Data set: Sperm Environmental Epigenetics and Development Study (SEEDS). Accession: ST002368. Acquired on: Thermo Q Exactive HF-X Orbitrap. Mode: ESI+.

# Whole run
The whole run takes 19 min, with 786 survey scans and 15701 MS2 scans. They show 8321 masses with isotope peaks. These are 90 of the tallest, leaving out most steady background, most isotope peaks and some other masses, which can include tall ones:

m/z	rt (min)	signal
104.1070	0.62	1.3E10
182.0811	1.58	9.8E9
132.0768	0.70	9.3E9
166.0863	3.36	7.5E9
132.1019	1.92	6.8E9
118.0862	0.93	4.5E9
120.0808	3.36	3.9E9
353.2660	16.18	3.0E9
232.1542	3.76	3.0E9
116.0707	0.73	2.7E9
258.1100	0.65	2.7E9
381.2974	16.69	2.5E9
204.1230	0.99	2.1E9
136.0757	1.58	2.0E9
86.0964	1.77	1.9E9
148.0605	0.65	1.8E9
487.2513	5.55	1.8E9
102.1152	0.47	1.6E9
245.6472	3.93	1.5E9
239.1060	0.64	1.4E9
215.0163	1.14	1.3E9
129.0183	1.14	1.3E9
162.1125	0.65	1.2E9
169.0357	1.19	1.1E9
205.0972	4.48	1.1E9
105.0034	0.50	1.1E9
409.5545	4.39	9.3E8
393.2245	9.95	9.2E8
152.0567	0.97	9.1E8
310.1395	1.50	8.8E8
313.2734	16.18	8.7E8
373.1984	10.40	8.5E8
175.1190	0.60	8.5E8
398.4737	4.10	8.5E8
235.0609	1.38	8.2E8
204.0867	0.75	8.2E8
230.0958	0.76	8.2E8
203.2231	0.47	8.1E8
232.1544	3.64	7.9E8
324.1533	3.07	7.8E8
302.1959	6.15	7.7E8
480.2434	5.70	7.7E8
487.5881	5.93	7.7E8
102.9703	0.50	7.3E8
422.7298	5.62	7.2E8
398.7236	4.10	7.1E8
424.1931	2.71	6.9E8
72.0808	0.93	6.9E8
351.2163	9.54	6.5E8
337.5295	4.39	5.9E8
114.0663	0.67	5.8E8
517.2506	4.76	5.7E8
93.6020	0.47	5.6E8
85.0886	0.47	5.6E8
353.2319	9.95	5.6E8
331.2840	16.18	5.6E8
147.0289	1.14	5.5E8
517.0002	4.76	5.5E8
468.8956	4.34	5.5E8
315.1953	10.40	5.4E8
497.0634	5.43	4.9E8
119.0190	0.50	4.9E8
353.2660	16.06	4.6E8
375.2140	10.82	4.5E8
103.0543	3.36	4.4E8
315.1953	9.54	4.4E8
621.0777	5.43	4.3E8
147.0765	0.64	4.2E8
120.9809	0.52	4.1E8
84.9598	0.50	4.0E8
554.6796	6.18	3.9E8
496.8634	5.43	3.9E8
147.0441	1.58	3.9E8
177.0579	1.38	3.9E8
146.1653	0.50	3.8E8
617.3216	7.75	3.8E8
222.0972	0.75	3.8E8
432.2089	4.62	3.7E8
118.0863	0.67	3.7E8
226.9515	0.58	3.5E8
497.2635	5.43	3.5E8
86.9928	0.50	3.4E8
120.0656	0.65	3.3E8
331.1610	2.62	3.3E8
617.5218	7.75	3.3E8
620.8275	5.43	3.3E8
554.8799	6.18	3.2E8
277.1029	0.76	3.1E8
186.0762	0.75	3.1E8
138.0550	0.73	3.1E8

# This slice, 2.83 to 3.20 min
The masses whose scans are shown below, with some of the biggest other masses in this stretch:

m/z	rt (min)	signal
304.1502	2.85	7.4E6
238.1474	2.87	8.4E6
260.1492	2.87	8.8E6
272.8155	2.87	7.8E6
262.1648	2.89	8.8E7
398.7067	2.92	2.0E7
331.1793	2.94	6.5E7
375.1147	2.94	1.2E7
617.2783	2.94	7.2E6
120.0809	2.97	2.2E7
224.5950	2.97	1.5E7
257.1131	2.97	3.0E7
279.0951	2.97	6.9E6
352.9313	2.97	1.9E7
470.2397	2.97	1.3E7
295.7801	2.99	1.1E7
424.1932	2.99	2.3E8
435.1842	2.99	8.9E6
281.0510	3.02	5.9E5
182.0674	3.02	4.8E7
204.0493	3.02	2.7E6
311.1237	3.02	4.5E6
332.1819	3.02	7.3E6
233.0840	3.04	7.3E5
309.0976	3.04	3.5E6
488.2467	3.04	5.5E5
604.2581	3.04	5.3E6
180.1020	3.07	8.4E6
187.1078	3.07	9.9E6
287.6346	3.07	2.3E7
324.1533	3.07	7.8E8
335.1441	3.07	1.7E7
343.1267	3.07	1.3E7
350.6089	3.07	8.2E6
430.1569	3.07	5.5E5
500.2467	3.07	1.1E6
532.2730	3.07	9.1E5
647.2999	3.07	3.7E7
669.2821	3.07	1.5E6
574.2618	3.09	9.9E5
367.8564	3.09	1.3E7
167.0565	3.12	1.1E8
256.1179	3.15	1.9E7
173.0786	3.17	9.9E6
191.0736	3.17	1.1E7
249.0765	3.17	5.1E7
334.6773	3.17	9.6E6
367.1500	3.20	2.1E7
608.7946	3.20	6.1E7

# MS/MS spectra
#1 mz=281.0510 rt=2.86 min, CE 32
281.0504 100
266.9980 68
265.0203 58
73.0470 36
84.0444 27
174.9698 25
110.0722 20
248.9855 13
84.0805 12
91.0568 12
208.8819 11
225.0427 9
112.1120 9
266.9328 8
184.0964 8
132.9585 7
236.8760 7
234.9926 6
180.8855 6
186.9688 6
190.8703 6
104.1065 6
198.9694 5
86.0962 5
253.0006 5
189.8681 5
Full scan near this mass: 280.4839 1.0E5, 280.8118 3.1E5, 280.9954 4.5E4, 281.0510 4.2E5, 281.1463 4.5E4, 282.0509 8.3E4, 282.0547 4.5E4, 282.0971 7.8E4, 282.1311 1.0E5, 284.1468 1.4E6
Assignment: Likely siloxane background ion. The spectrum may be mixed.

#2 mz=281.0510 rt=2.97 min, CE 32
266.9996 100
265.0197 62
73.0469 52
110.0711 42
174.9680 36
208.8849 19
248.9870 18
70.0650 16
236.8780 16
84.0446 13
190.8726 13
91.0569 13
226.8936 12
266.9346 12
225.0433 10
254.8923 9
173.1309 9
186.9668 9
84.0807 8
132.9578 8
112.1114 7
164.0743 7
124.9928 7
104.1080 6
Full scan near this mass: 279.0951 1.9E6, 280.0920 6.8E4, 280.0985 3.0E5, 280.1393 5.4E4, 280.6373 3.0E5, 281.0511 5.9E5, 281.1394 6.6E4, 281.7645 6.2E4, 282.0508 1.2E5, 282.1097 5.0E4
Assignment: Likely siloxane background ion.

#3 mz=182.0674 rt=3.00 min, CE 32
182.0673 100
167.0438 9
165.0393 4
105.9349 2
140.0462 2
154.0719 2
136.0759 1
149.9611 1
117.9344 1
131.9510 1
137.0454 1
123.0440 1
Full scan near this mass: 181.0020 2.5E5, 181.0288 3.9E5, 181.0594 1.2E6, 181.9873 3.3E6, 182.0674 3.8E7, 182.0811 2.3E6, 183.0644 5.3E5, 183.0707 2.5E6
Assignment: C6H8N5O2+; most likely C6H7N5O2 as [M+H]+. No structure assigned. Likely class: Imidazopyrimidines.
Possible structures for C6H7N5O2 [M+H]+ (probability):
  7% 2-imino-7-methyl-3H-purine-6,8-diol, Cn1c(=O)[nH]c2[nH]c(N)nc(=O)c21
  4% 2-amino-8-methoxy-1,7-dihydropurin-6-one, COc1nc2nc(N)[nH]c(=O)c2[nH]1
  89% not listed

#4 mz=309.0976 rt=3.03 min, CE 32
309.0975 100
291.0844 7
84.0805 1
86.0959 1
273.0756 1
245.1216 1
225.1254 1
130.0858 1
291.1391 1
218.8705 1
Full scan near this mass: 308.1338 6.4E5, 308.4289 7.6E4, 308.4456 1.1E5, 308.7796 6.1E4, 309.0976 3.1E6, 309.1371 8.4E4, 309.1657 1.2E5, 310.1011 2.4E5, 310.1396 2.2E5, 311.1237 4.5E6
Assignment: Precursor loses 2 H2O to 273.0756. Small ions: 86.0959 C5H12N+, 84.0805 C5H10N+. Commonly read as 84.0805 (lysine or pipecolate immonium), though other structures fit. Formula: undetermined. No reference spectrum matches.

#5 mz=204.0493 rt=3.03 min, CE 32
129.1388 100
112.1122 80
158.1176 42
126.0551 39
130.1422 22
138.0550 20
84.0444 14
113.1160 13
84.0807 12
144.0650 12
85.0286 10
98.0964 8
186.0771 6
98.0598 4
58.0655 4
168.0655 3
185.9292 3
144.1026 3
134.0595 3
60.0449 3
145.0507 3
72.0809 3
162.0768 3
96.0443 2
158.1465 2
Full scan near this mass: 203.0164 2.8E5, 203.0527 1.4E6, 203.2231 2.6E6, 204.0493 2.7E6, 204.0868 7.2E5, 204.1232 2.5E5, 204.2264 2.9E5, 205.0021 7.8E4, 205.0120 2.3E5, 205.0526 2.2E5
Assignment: Elutes with scan 3, and the two masses fit one molecule, C6H7N5O2, as [M+H]+ there and [M+Na]+ here. That would make the ion C6H7N5NaO2+.

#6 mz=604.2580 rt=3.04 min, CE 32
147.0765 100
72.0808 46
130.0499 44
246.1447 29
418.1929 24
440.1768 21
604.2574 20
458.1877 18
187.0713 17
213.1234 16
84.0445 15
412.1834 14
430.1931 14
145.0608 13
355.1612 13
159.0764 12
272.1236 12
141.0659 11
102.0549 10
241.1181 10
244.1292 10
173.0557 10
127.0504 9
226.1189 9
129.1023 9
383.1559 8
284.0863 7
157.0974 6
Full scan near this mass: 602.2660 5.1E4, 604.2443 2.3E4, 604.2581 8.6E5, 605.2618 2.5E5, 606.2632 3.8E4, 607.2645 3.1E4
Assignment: C23H38N7O12+; most likely C23H37N7O12 as [M+H]+. No structure assigned. Likely class: Polypeptides.

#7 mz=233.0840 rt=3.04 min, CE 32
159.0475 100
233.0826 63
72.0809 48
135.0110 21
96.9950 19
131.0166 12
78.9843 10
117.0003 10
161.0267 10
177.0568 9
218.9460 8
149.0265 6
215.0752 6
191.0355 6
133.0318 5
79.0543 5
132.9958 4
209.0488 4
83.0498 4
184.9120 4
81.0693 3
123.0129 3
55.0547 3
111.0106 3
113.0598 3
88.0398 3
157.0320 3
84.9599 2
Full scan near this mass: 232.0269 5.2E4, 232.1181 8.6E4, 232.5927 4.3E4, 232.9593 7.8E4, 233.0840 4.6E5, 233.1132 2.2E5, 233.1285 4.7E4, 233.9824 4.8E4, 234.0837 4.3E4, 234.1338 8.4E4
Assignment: Small ions: 79.0543 C6H7+. Formula: undetermined. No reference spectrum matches.

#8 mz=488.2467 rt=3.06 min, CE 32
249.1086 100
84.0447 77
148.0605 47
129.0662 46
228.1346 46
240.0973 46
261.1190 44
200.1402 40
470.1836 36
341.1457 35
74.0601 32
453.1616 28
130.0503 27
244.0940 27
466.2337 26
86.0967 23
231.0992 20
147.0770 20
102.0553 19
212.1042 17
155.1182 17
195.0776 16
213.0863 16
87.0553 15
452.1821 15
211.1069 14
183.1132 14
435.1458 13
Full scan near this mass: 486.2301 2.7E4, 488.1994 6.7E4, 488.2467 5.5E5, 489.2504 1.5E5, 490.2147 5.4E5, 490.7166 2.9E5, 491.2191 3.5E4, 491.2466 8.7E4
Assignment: C19H34N7O8+; most likely C19H33N7O8 as [M+H]+. No structure assigned. Likely class: Polypeptides. This scan alone may not settle the call.

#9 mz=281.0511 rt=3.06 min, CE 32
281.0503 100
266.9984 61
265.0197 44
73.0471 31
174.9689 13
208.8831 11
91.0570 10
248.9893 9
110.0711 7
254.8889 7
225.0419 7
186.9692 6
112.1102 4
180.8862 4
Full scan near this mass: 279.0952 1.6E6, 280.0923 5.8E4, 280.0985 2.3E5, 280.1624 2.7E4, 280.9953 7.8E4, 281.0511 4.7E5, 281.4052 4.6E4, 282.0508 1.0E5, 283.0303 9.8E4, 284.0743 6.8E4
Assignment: Likely siloxane background ion.

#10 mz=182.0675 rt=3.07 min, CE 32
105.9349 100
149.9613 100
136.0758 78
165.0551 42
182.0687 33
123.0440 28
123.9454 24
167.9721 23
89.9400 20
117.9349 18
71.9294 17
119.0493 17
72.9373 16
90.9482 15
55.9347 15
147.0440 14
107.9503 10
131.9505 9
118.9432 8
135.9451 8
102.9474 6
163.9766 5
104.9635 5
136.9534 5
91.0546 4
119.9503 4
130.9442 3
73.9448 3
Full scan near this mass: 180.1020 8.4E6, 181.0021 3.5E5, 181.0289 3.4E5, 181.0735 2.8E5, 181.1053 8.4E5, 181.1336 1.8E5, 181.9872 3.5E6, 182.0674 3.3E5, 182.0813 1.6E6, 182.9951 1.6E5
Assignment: The ion is C6H8N5O2+. This scan alone may not settle the call. Much of the strong signal is not assigned to this ion. The spectrum may be mixed.

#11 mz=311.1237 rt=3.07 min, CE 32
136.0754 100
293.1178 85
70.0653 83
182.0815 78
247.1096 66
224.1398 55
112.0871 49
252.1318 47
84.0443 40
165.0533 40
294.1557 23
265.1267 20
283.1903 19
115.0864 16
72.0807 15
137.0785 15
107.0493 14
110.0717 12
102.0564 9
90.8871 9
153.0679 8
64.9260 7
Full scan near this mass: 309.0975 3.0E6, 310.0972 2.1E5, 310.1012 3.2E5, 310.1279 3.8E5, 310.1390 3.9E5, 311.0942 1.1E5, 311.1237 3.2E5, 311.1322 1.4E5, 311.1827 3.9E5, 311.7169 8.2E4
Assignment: Precursor loses C5H7NO3 to 182.0815. Likely alpha-Glutamyl-Tyrosine, NC(CCC(=O)O)C(=O)NC(Cc1ccc(O)cc1)C(=O)O or a close isomer (C14H18N2O6, [M+H]+). The spectrum may be mixed.

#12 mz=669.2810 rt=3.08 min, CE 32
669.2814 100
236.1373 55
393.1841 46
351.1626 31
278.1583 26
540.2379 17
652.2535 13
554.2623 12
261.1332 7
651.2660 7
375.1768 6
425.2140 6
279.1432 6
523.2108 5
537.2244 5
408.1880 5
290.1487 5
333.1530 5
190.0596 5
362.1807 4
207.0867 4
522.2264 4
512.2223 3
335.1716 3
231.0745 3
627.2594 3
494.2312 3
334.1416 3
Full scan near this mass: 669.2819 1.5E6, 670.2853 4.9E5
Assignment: Precursor loses NH3 to 652.2535, C5H7NO3 to 540.2379. C25H42N8NaO12+; most likely C25H42N8O12 as [M+Na]+. No structure assigned.

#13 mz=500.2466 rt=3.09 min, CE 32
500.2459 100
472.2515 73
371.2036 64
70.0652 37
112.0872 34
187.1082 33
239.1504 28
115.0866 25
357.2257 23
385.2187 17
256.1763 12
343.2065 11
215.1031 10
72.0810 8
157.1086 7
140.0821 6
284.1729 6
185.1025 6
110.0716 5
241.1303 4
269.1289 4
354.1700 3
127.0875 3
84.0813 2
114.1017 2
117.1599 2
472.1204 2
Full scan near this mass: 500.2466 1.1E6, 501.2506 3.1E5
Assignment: Precursor loses CO to 472.2515, C5H7NO3 to 371.2036. Small ions: 157.1086 C6H13N4O+, 115.0866 C5H11N2O+, 112.0872 C5H10N3+, 72.0810 C4H10N+, 70.0652 C4H8N+. Commonly read as 70.0652 (proline immonium), though other structures fit. Formula: undetermined. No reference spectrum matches.

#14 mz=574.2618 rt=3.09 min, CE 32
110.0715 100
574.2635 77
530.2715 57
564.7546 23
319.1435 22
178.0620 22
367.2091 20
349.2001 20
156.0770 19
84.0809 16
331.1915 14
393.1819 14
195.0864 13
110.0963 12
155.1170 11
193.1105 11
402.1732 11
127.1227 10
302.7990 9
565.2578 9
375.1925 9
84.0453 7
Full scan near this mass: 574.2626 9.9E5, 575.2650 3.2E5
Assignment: Precursor loses CO2 to 530.2715. Small ions: 156.0770 C6H10N3O2+, 127.1227 C7H15N2+, 110.0963 C7H12N+, 110.0715 C5H8N3+, 84.0809 C5H10N+. Commonly read as 110.0715 (histidine immonium), 84.0809 (lysine or pipecolate immonium), though other structures fit. Formula: undetermined. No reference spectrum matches.

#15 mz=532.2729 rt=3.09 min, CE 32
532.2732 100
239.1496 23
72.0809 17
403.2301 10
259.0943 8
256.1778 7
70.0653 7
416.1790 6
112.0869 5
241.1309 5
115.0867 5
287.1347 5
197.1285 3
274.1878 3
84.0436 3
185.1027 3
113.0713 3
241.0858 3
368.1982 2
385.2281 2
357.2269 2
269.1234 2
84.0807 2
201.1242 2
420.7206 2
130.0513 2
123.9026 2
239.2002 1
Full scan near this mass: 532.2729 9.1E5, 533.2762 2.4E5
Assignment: C21H38N7O9+; most likely C21H37N7O9 as [M+H]+. No structure assigned. Likely class: Polypeptides.
Possible structures for C21H37N7O9 [M+H]+ (probability):
  13% CC(C)C(N)C(=O)NC(CCCNC(=N)N)C(=O)NC(CCC(=O)O)C(=O)NC(CCC(=O)O)C(=O)O (in silico)
  87% not listed

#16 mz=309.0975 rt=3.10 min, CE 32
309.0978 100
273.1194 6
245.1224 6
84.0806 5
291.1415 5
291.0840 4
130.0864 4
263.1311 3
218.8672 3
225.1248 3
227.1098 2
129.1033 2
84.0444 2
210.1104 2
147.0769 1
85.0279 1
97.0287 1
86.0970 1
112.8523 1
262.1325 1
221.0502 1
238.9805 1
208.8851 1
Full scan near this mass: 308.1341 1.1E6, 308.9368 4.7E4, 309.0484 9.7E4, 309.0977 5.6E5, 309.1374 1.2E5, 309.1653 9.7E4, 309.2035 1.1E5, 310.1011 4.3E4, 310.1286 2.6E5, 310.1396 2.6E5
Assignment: Small ions: 147.0769 C5H11N2O3+, 130.0864 C6H12NO2+, 85.0279 C4H5O2+, 84.0806 C5H10N+, 84.0444 C4H6NO+. Commonly read as 84.0806 (lysine or pipecolate immonium), 84.0444 (glutamate or glutamine fragment), though other structures fit. Formula: undetermined. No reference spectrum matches.

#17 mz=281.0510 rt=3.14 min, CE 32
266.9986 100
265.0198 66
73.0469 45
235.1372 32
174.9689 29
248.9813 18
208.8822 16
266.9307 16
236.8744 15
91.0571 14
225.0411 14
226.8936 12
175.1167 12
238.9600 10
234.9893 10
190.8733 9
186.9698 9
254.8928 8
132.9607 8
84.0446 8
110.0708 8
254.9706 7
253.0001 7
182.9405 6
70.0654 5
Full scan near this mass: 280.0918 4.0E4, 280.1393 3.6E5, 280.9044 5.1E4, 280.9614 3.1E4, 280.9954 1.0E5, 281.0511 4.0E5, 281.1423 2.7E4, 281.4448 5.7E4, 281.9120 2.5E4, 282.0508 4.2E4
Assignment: Likely siloxane background ion.

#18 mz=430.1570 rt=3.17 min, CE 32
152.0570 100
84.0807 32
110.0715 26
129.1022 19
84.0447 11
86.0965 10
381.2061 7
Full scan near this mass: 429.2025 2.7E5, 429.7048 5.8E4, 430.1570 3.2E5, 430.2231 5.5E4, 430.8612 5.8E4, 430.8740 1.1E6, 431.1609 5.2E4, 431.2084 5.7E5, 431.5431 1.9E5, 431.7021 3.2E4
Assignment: Small ions: 129.1022 C6H13N2O+, 110.0715 C5H8N3+, 86.0965 C5H12N+, 84.0807 C5H10N+, 84.0447 C4H6NO+. Commonly read as 110.0715 (histidine immonium), 84.0807 (lysine or pipecolate immonium), though other structures fit. Formula candidates: C16H24N5O9+ 0.79. The first would be C16H23N5O9 as [M+H]+. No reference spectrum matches. The spectrum may be mixed.

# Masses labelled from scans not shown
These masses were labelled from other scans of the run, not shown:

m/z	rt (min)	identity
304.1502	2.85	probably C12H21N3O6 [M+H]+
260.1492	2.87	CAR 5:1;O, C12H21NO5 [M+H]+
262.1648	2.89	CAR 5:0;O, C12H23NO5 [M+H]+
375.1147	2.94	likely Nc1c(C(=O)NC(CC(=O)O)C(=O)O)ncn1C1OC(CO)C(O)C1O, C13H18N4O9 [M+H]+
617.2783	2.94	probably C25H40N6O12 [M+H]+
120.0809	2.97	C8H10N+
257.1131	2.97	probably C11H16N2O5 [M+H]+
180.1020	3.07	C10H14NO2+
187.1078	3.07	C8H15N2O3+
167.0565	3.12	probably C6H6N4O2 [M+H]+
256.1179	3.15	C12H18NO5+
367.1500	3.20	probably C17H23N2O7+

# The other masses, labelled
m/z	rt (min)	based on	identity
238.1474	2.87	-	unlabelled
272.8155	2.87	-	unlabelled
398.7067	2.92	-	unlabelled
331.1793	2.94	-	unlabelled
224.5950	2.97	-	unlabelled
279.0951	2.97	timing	probably [M+Na]+ of the molecule that gives 257.1131 (C11H16N2O5)
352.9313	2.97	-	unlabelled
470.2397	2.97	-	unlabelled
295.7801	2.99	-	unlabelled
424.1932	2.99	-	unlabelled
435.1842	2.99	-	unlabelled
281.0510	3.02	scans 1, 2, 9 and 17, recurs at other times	probably a siloxane background ion (perhaps background, or a peak's tail)
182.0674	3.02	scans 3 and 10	probably C6H7N5O2 [M+H]+
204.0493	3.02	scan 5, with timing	probably [M+Na]+ of the molecule that gives 182.0674 (C6H7N5O2)
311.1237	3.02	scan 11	likely alpha-Glutamyl-Tyrosine or an isomer, C14H18N2O6 [M+H]+ (the spectrum may be mixed)
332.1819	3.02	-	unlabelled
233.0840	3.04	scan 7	unlabelled
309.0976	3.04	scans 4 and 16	unlabelled
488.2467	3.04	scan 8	probably C19H33N7O8 [M+H]+
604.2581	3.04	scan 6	probably C23H37N7O12 [M+H]+
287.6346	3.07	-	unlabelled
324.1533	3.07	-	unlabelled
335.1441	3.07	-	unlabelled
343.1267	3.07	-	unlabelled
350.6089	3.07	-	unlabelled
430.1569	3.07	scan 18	unlabelled
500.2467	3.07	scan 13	unlabelled
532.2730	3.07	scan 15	probably C21H37N7O9 [M+H]+
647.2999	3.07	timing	probably [M+H]+ of the molecule that gives 669.2821 (C25H42N8O12)
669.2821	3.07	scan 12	probably C25H42N8O12 [M+Na]+
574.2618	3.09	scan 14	unlabelled
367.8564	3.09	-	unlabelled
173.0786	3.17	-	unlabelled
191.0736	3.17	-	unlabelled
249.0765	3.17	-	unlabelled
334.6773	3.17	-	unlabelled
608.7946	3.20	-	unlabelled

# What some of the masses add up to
- At 2.97 min, 2 masses probably come from one molecule, C11H16N2O5: 257.1131 [M+H]+ and 279.0951 [M+Na]+.
- At 3.02 min, 2 masses probably come from one molecule, C6H7N5O2: 182.0674 [M+H]+ and 204.0493 [M+Na]+.
- At 3.07 min, 2 masses probably come from one molecule, C25H42N8O12: 669.2821 [M+Na]+ and 647.2999 [M+H]+.